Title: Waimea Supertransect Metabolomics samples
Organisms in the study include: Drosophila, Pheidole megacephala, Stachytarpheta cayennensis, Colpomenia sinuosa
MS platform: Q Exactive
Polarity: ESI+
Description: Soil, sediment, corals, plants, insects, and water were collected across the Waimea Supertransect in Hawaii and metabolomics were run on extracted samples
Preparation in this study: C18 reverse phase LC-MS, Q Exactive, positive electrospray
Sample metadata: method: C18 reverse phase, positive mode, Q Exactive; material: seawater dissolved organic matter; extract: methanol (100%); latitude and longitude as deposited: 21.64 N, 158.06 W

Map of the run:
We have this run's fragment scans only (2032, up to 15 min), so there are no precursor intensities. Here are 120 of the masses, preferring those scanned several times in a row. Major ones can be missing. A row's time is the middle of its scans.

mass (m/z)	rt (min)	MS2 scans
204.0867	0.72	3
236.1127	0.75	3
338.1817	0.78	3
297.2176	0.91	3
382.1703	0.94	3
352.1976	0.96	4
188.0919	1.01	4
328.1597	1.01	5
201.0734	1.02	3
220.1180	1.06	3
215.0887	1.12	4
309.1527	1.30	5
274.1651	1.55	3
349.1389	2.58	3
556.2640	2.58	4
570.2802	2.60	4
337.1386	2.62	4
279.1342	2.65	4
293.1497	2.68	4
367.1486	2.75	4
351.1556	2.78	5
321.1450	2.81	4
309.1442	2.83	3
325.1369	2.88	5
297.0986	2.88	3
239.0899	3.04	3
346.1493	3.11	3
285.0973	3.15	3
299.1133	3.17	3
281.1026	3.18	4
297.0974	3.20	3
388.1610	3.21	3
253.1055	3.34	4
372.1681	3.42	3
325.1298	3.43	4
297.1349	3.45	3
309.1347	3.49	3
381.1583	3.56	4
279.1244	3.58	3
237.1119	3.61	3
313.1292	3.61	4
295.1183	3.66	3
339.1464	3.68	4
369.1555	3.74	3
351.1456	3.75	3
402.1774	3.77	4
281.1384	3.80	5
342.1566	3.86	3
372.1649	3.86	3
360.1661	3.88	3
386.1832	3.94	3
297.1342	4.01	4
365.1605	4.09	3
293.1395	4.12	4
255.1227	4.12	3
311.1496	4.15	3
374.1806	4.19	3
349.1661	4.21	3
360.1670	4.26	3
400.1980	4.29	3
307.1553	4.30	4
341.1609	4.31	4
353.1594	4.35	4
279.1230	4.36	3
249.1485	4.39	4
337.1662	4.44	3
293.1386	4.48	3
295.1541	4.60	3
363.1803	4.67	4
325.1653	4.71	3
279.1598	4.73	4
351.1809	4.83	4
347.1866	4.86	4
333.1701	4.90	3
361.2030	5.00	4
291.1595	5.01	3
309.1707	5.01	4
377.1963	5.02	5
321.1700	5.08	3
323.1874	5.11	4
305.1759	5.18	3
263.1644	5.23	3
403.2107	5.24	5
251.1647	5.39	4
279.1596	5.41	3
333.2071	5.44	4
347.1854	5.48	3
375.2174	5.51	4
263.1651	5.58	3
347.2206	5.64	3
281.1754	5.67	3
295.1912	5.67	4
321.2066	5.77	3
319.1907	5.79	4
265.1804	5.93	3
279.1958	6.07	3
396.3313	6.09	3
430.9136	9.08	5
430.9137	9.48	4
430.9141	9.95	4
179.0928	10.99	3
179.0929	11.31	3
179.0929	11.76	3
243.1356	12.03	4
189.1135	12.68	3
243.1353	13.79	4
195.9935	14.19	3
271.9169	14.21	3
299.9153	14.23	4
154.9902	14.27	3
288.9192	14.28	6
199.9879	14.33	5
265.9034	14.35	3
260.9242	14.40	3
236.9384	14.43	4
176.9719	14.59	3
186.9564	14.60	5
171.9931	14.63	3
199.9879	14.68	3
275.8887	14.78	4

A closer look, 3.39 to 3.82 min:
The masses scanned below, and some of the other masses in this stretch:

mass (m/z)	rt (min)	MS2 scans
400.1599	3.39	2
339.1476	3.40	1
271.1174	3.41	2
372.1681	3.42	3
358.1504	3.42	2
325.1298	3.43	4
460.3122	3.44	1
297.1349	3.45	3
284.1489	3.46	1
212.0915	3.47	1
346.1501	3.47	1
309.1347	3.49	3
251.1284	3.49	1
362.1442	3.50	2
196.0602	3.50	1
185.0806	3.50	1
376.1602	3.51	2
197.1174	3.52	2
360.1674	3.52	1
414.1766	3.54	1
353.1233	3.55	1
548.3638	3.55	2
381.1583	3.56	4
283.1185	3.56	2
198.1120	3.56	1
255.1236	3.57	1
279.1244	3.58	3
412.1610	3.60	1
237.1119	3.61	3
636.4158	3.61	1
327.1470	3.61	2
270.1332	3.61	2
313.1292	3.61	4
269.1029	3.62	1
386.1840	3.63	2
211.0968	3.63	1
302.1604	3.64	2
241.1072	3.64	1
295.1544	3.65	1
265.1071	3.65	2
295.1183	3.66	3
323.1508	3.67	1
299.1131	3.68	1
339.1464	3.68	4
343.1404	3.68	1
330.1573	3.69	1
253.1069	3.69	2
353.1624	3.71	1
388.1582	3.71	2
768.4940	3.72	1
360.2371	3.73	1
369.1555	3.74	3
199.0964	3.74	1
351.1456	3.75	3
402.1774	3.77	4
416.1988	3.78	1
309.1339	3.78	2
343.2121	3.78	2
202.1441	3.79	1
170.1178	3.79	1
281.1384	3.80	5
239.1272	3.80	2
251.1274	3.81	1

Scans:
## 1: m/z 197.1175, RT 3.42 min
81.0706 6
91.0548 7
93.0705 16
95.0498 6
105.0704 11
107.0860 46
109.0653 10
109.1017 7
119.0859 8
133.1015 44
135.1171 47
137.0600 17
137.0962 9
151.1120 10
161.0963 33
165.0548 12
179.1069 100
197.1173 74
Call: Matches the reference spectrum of Loliolide. Formula C11H16O3, ion [M+H]+, structure CC1(C)CC(O)CC2(C)OC(=O)C=C12. Compound class: Organoheterocyclic compounds > Benzofurans.
Peak assignments:
81.0706 C6H9+
91.0548 C7H7+
93.0705 C7H9+
95.0498 C6H7O+
105.0704 C8H9+
107.0860 C8H11+
109.0653 C7H9O+
109.1017 C8H13+
119.0859 C9H11+
133.1015 C10H13+
135.1171 C10H15+
137.0600 C8H9O2+
137.0962 C9H13O+
151.1120 C10H15O+
161.0963 C11H13O+
179.1069 C11H15O2+
197.1173 precursor

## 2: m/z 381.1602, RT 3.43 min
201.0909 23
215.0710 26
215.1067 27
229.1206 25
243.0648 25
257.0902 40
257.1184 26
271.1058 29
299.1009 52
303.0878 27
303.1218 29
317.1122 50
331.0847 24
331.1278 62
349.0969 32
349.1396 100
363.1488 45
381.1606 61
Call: Ion formula probably C22H22FN2O3+.

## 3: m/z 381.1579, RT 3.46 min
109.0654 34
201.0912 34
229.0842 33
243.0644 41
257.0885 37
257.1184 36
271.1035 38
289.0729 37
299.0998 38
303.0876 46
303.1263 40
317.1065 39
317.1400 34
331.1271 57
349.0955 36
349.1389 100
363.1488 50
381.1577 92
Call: Losses from the precursor: H2O to 363.1488. Fragments with one fitting formula: 109.0654 C7H9O+.

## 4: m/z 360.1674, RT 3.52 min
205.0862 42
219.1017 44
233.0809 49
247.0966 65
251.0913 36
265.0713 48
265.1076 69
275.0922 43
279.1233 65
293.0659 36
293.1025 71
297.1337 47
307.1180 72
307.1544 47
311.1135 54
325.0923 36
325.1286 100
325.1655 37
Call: Ion C16H26NO8+, likely [M+NH4]+ of C16H22O8; structure open. Confidence 0.98.
Peak assignments:
219.1017 C13H15O3+
233.0809 C13H13O4+
247.0966 C14H15O4+
251.0913 C13H15O5+
265.0713 C13H13O6+
265.1076 C14H17O5+
275.0922 C15H15O5+
279.1233 C15H19O5+
293.1025 C15H17O6+
297.1337 C15H21O6+
307.1180 C16H19O6+
311.1135 C15H19O7+
325.1286 C16H21O7+

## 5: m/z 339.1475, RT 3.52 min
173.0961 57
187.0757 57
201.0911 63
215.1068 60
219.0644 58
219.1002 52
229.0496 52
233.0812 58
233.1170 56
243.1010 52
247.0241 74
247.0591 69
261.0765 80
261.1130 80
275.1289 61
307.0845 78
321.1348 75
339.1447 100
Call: Reads as metal adduct ion. Confidence 0.51.

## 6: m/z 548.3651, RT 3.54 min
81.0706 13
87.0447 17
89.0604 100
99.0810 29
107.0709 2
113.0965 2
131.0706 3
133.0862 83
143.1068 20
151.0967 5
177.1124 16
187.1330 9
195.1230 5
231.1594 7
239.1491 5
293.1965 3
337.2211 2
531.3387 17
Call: Ion C24H54NO12+, likely [M+NH4]+ of C24H50O12; structure open. Confidence 0.99. Class: Organooxygen compounds.
Peak assignments:
81.0706 C6H9+
87.0447 C4H7O2+
89.0604 C4H9O2+
99.0810 C6H11O+
133.0862 C6H13O3+
143.1068 C8H15O2+
151.0967 C6H15O4+
177.1124 C8H17O4+
187.1330 C10H19O3+
195.1230 C8H19O5+
231.1594 C12H23O4+
239.1491 C10H23O6+
531.3387 C24H51O12+

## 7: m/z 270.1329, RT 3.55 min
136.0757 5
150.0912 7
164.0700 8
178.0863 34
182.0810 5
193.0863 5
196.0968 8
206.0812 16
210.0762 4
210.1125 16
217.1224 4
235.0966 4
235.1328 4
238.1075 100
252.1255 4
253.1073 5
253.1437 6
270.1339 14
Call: Composition C13H20NO5+; not identified further. Confidence 1.00.
Peak assignments:
136.0757 C8H10NO+
150.0912 C9H12NO+
178.0863 C10H12NO2+
193.0863 C11H13O3+
196.0968 C10H14NO3+
206.0812 C11H12NO3+
210.1125 C11H16NO3+
238.1075 C12H16NO4+
253.1073 C13H17O5+
270.1339 precursor

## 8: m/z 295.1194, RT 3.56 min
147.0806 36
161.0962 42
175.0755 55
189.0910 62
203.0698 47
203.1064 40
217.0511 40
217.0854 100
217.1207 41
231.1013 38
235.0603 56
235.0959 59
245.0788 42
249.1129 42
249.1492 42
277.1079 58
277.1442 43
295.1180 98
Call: Ion C15H19O6+, likely [M+H]+ of C15H18O6; structure open. A better scan would help confirm this. Confidence 0.78.
Peak assignments:
147.0806 C10H11O+
161.0962 C11H13O+
175.0755 C11H11O2+
189.0910 C12H13O2+
217.0511 C12H9O4+
235.0603 C12H11O5+
249.1129 C14H17O4+
277.1079 C15H17O5+
295.1180 precursor
Ranked candidates for C15H18O6 [M+H]+:
Merrilactone A, CC12OC3C4(C)C(=O)OCC4(C)C4(CC1O)OC(=O)CC324 0.18
none of these 0.82

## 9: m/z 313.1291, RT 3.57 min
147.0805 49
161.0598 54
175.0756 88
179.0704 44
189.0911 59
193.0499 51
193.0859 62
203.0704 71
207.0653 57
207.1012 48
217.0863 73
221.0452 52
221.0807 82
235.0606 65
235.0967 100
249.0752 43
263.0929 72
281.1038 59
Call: Ion C15H21O7+, likely [M+H]+ of C15H20O7; structure open. Confidence 0.92.
Peak assignments:
147.0805 C10H11O+
161.0598 C10H9O2+
175.0756 C11H11O2+
179.0704 C10H11O3+
189.0911 C12H13O2+
193.0499 C10H9O4+
193.0859 C11H13O3+
203.0704 C12H11O3+
207.0653 C11H11O4+
217.0863 C13H13O3+
221.0807 C12H13O4+
235.0606 C12H11O5+
235.0967 C13H15O4+
263.0929 C14H15O5+
281.1038 C14H17O6+

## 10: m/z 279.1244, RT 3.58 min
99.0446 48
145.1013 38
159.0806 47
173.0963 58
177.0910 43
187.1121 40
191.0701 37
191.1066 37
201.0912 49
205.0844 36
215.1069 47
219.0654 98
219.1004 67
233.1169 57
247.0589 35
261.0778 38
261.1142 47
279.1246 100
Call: Composition C15H19O5+; not identified further. Confidence 1.00.
Peak assignments:
99.0446 C5H7O2+
145.1013 C11H13+
159.0806 C11H11O+
173.0963 C12H13O+
177.0910 C11H13O2+
187.1121 C13H15O+
191.0701 C11H11O3+
191.1066 C12H15O2+
201.0912 C13H13O2+
215.1069 C14H15O2+
219.0654 C12H11O4+
261.1142 C15H17O4+
279.1246 precursor

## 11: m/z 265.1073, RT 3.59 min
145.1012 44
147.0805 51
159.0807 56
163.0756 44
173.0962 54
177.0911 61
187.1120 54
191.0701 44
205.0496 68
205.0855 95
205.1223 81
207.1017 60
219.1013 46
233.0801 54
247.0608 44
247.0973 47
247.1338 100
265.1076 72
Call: Probably not a sample metabolite as such: calcium adduct ion, CaC11H22O3Na+. Confidence 0.56.

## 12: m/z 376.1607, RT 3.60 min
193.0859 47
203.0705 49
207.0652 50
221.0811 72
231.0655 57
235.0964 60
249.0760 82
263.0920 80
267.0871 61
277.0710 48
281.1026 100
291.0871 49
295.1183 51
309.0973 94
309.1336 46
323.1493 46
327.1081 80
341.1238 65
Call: Ion C16H26NO9+, likely [M+NH4]+ of C16H22O9; structure open. Confidence 0.98.
Peak assignments:
193.0859 C11H13O3+
203.0705 C12H11O3+
231.0655 C13H11O4+
235.0964 C13H15O4+
249.0760 C13H13O5+
263.0920 C14H15O5+
267.0871 C13H15O6+
277.0710 C14H13O6+
281.1026 C14H17O6+
291.0871 C15H15O6+
295.1183 C15H19O6+
309.0973 C15H17O7+
327.1081 C15H19O8+
341.1238 C16H21O8+

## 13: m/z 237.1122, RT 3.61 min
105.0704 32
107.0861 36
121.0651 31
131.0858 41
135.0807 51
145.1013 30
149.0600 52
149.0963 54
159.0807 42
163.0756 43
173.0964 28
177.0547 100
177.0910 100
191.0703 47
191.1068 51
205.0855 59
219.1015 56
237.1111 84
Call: Losses from the precursor: H2O to 219.1015, CH2O2 to 191.1068, C2H6O to 191.0703, C2H4O2 to 177.0910. Fragments with one fitting formula: 145.1013 C11H13+, 131.0858 C10H11+, 107.0861 C8H11+, 105.0704 C8H9+.

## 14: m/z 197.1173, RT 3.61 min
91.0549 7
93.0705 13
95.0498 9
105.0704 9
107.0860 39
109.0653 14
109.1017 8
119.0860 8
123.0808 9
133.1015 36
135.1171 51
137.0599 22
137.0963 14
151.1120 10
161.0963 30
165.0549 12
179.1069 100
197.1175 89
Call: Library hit: Loliolide; C11H16O3; [M+H]+; CC1(C)CC(O)CC2(C)OC(=O)C=C12. Class: Organoheterocyclic compounds / Benzofurans.
Peak assignments:
91.0549 C7H7+
93.0705 C7H9+
95.0498 C6H7O+
105.0704 C8H9+
107.0860 C8H11+
109.0653 C7H9O+
109.1017 C8H13+
119.0860 C9H11+
123.0808 C8H11O+
133.1015 C10H13+
135.1171 C10H15+
137.0599 C8H9O2+
137.0963 C9H13O+
151.1120 C10H15O+
161.0963 C11H13O+
179.1069 C11H15O2+
197.1175 precursor

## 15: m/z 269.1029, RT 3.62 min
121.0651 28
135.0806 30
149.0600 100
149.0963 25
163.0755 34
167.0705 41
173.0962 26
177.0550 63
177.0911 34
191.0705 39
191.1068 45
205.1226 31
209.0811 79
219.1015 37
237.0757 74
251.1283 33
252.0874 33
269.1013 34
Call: Composition C13H17O6+; not identified further. Confidence 1.00.
Peak assignments:
121.0651 C8H9O+
135.0806 C9H11O+
149.0600 C9H9O2+
149.0963 C10H13O+
163.0755 C10H11O2+
167.0705 C9H11O3+
173.0962 C12H13O+
177.0550 C10H9O3+
177.0911 C11H13O2+
191.0705 C11H11O3+
191.1068 C12H15O2+
209.0811 C11H13O4+
237.0757 C12H13O5+
269.1013 precursor

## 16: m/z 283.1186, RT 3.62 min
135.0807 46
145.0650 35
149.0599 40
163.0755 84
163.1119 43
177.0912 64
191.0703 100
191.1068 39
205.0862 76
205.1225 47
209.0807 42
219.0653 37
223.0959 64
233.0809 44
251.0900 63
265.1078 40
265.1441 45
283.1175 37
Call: Composition C14H19O6+; not identified further. Confidence 1.00.
Peak assignments:
135.0807 C9H11O+
145.0650 C10H9O+
149.0599 C9H9O2+
163.0755 C10H11O2+
163.1119 C11H15O+
177.0912 C11H13O2+
191.0703 C11H11O3+
191.1068 C12H15O2+
205.0862 C12H13O3+
205.1225 C13H17O2+
209.0807 C11H13O4+
219.0653 C12H11O4+
233.0809 C13H13O4+
265.1078 C14H17O5+
283.1175 precursor

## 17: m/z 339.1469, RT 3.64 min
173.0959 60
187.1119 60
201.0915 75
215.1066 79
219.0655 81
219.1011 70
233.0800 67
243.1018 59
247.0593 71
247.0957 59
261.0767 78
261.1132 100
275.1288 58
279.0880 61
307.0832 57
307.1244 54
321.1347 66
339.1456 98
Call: Reads as metal adduct ion. Confidence 0.51.

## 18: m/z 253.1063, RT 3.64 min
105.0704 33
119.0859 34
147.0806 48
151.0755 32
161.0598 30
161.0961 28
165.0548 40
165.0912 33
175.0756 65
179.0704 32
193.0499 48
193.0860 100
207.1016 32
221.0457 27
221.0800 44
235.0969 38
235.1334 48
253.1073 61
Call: Composition C13H17O5+; not identified further. Confidence 1.00.
Peak assignments:
105.0704 C8H9+
119.0859 C9H11+
147.0806 C10H11O+
151.0755 C9H11O2+
161.0598 C10H9O2+
161.0961 C11H13O+
165.0548 C9H9O3+
165.0912 C10H13O2+
175.0756 C11H11O2+
179.0704 C10H11O3+
193.0499 C10H9O4+
193.0860 C11H13O3+
207.1016 C12H15O3+
235.0969 C13H15O4+
253.1073 precursor

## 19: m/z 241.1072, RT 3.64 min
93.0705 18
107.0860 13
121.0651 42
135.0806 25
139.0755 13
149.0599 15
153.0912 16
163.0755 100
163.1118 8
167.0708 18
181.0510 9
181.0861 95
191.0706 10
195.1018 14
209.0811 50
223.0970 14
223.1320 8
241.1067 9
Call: Composition C12H17O5+; not identified further. Confidence 1.00.
Peak assignments:
93.0705 C7H9+
107.0860 C8H11+
121.0651 C8H9O+
135.0806 C9H11O+
139.0755 C8H11O2+
149.0599 C9H9O2+
153.0912 C9H13O2+
163.0755 C10H11O2+
163.1118 C11H15O+
167.0708 C9H11O3+
181.0510 C9H9O4+
181.0861 C10H13O3+
191.0706 C11H11O3+
195.1018 C11H15O3+
209.0811 C11H13O4+
223.0970 C12H15O4+
241.1067 precursor

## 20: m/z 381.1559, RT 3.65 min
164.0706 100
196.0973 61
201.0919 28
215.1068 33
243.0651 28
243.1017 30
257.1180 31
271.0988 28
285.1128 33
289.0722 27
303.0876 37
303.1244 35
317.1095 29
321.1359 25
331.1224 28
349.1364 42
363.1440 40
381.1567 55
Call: Ion C19H25O8+, likely [M+H]+ of C19H24O8; structure open. Confidence 0.89.
Peak assignments:
201.0919 C13H13O2+
215.1068 C14H15O2+
243.1017 C15H15O3+
257.1180 C16H17O3+
271.0988 C16H15O4+
285.1128 C17H17O4+
303.0876 C16H15O6+
303.1244 C17H19O5+
321.1359 C17H21O6+
363.1440 C19H23O7+
381.1567 precursor

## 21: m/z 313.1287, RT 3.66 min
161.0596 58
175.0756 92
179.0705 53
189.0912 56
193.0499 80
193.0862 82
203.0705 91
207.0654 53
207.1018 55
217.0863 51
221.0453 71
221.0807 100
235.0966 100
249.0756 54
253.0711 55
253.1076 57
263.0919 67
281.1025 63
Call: Composition C15H21O7+; not identified further. Confidence 1.00.
Peak assignments:
161.0596 C10H9O2+
175.0756 C11H11O2+
179.0705 C10H11O3+
189.0912 C12H13O2+
193.0499 C10H9O4+
193.0862 C11H13O3+
203.0705 C12H11O3+
207.0654 C11H11O4+
207.1018 C12H15O3+
217.0863 C13H13O3+
221.0807 C12H13O4+
235.0966 C13H15O4+
249.0756 C13H13O5+
253.0711 C12H13O6+
253.1076 C13H17O5+
263.0919 C14H15O5+
281.1025 C14H17O6+

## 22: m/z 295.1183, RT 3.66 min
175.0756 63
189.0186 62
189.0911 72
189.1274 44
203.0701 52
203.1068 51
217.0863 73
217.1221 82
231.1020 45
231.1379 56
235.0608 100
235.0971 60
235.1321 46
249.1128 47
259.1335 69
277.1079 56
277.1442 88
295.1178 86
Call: Appears at about the same time as scan 9, and the two masses fit one molecule, C15H20O7, as [M+H]+ there and [M+H-H2O]+ here. The ion is then C15H19O6+.
Peak assignments:
175.0756 C11H11O2+
189.0911 C12H13O2+
189.1274 C13H17O+
203.0701 C12H11O3+
203.1068 C13H15O2+
217.0863 C13H13O3+
231.1020 C14H15O3+
235.0608 C12H11O5+
235.0971 C13H15O4+
249.1128 C14H17O4+
277.1079 C15H17O5+
295.1178 precursor
Ranked candidates for C15H18O6 [M+H]+:
Merrilactone A, CC12OC3C4(C)C(=O)OCC4(C)C4(CC1O)OC(=O)CC324 0.16
none of these 0.84

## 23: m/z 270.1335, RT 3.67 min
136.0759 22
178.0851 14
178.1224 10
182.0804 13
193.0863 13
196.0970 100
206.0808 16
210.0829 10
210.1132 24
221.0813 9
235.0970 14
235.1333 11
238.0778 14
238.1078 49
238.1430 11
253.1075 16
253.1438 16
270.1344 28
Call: Composition C13H20NO5+; not identified further. Confidence 1.00.
Peak assignments:
136.0759 C8H10NO+
193.0863 C11H13O3+
196.0970 C10H14NO3+
210.1132 C11H16NO3+
221.0813 C12H13O4+
235.0970 C13H15O4+
238.1078 C12H16NO4+
253.1075 C13H17O5+
270.1344 precursor

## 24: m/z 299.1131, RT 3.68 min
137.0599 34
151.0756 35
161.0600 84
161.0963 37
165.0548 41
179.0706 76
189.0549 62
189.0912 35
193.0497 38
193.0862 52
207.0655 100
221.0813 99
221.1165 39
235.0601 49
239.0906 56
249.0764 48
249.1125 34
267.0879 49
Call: Ion C14H19O7+, likely [M+H]+ of C14H18O7; structure open. Confidence 0.90.
Peak assignments:
137.0599 C8H9O2+
151.0756 C9H11O2+
161.0600 C10H9O2+
161.0963 C11H13O+
165.0548 C9H9O3+
179.0706 C10H11O3+
189.0549 C11H9O3+
189.0912 C12H13O2+
193.0497 C10H9O4+
193.0862 C11H13O3+
207.0655 C11H11O4+
221.0813 C12H13O4+
235.0601 C12H11O5+
249.0764 C13H13O5+
267.0879 C13H15O6+

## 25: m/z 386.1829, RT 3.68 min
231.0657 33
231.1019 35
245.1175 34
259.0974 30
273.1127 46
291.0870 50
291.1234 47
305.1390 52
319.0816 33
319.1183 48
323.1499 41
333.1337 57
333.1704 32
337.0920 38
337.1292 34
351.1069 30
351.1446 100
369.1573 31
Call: Ion C18H28NO8+, likely [M+NH4]+ of C18H24O8; structure open. Confidence 0.96.
Peak assignments:
245.1175 C15H17O3+
259.0974 C15H15O4+
273.1127 C16H17O4+
291.0870 C15H15O6+
291.1234 C16H19O5+
305.1390 C17H21O5+
319.1183 C17H19O6+
323.1499 C17H23O6+
333.1337 C18H21O6+
337.1292 C17H21O7+
351.1446 C18H23O7+
369.1573 C18H25O8+

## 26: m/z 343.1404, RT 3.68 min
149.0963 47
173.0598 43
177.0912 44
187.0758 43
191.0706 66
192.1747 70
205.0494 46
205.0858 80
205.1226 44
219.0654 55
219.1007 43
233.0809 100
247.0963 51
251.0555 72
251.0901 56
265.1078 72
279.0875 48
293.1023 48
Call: Reads as metal adduct ion. Confidence 0.51.

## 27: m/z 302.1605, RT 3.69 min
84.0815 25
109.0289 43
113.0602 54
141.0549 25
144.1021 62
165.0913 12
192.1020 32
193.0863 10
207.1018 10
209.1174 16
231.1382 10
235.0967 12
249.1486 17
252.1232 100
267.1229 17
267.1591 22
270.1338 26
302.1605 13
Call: Ion formula probably C14H24NO6+. A better scan would help confirm this. Confidence 0.85.
Peak assignments:
109.0289 C6H5O2+
113.0602 C6H9O2+
141.0549 C7H9O3+
165.0913 C10H13O2+
192.1020 C11H14NO2+
193.0863 C11H13O3+
207.1018 C12H15O3+
209.1174 C12H17O3+
235.0967 C13H15O4+
252.1232 C13H18NO4+
267.1229 C14H19O5+
270.1338 C13H20NO5+
302.1605 precursor

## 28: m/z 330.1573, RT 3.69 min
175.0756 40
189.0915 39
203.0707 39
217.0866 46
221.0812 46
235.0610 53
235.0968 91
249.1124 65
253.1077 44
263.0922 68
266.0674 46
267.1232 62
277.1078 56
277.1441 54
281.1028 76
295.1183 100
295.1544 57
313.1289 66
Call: Composition C15H24NO7+; not identified further. Confidence 1.00.
Peak assignments:
175.0756 C11H11O2+
189.0915 C12H13O2+
203.0707 C12H11O3+
217.0866 C13H13O3+
221.0812 C12H13O4+
235.0610 C12H11O5+
235.0968 C13H15O4+
249.1124 C14H17O4+
253.1077 C13H17O5+
263.0922 C14H15O5+
267.1232 C14H19O5+
277.1078 C15H17O5+
281.1028 C14H17O6+
295.1183 C15H19O6+
313.1289 C15H21O7+

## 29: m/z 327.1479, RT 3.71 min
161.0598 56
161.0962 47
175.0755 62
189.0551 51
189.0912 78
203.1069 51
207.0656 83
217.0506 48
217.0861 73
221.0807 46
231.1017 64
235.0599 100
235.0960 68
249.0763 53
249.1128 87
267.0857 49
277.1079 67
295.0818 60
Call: Probably not a sample metabolite as such: calcium adduct ion, CaC13H28O5Na+. Confidence 0.71.

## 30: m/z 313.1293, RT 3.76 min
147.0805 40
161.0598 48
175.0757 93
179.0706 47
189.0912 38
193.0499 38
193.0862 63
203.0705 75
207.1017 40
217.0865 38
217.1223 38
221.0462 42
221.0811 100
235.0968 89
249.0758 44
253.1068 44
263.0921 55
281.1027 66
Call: Ion C15H21O7+, likely [M+H]+ of C15H20O7; structure open. Confidence 0.93.
Peak assignments:
147.0805 C10H11O+
161.0598 C10H9O2+
175.0757 C11H11O2+
179.0706 C10H11O3+
189.0912 C12H13O2+
193.0499 C10H9O4+
193.0862 C11H13O3+
203.0705 C12H11O3+
207.1017 C12H15O3+
217.0865 C13H13O3+
217.1223 C14H17O2+
221.0811 C12H13O4+
235.0968 C13H15O4+
249.0758 C13H13O5+
253.1068 C13H17O5+
263.0921 C14H15O5+
281.1027 C14H17O6+

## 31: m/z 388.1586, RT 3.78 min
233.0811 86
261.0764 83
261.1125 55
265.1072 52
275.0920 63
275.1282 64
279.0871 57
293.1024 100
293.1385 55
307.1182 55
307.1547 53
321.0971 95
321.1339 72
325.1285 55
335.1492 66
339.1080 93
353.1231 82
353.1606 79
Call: Ion C17H26NO9+, likely [M+NH4]+ of C17H22O9; structure open. Confidence 0.94. Class: Prenol lipids.
Peak assignments:
261.0764 C14H13O5+
261.1125 C15H17O4+
265.1072 C14H17O5+
275.0920 C15H15O5+
275.1282 C16H19O4+
279.0871 C14H15O6+
293.1024 C15H17O6+
293.1385 C16H21O5+
307.1182 C16H19O6+
321.0971 C16H17O7+
325.1285 C16H21O7+
339.1080 C16H19O8+
353.1231 C17H21O8+

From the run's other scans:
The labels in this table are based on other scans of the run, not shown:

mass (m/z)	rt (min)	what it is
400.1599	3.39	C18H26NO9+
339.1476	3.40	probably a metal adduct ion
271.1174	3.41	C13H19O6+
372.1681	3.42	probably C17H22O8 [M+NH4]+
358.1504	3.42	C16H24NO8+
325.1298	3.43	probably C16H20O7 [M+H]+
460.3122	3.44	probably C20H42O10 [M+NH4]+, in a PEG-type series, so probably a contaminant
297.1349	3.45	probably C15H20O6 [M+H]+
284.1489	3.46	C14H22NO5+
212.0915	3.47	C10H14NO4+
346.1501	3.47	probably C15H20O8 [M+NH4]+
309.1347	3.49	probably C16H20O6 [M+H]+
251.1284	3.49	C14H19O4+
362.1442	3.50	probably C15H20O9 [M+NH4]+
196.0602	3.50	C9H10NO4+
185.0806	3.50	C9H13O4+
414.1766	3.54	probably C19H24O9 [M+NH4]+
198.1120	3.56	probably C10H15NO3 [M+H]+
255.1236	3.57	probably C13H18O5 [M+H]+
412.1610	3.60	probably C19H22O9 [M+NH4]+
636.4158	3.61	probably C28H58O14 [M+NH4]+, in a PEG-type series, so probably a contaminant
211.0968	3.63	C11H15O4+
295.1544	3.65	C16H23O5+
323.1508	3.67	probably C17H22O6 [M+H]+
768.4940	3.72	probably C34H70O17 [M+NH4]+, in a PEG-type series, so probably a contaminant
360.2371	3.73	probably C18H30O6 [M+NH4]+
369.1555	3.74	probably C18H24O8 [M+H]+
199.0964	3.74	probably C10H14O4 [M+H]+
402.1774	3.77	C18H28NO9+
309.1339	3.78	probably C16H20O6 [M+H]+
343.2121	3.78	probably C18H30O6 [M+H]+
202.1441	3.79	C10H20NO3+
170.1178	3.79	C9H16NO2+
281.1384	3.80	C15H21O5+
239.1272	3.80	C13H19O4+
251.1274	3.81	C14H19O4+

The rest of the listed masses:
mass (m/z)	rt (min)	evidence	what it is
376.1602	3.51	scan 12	probably C16H22O9 [M+NH4]+
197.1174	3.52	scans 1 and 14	putatively Loliolide, C11H16O3 [M+H]+
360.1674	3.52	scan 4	probably C16H22O8 [M+NH4]+
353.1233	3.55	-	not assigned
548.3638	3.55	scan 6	probably C24H50O12 [M+NH4]+, in a PEG-type series, so probably a contaminant
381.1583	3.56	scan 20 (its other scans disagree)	probably C19H24O8 [M+H]+
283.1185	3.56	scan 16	C14H19O6+
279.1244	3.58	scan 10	C15H19O5+
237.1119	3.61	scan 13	not assigned
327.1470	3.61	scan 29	probably a calcium adduct ion
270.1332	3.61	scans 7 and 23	C13H20NO5+
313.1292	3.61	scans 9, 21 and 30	probably C15H20O7 [M+H]+
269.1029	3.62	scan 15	C13H17O6+
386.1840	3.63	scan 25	probably C18H24O8 [M+NH4]+
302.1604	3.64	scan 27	tentatively C14H24NO6+
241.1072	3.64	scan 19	C12H17O5+
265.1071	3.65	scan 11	probably a calcium adduct ion
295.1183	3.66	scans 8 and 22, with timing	probably [M+H-H2O]+ of the molecule that gives 313.1292 (C15H20O7)
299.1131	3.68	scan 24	probably C14H18O7 [M+H]+
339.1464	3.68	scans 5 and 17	probably a metal adduct ion
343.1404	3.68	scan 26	probably a metal adduct ion
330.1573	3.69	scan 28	C15H24NO7+
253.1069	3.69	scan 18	C13H17O5+
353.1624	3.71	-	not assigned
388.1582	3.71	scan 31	probably C17H22O9 [M+NH4]+
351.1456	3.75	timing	probably [M+H-H2O]+ of the molecule that gives 369.1555 (C18H24O8)
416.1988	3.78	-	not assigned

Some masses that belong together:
- At 3.61 min, 2 masses probably come from one molecule, C15H20O7: 313.1292 [M+H]+ and 295.1183 [M+H-H2O]+.
- At 3.74 min, 2 masses probably come from one molecule, C18H24O8: 369.1555 [M+H]+ and 351.1456 [M+H-H2O]+.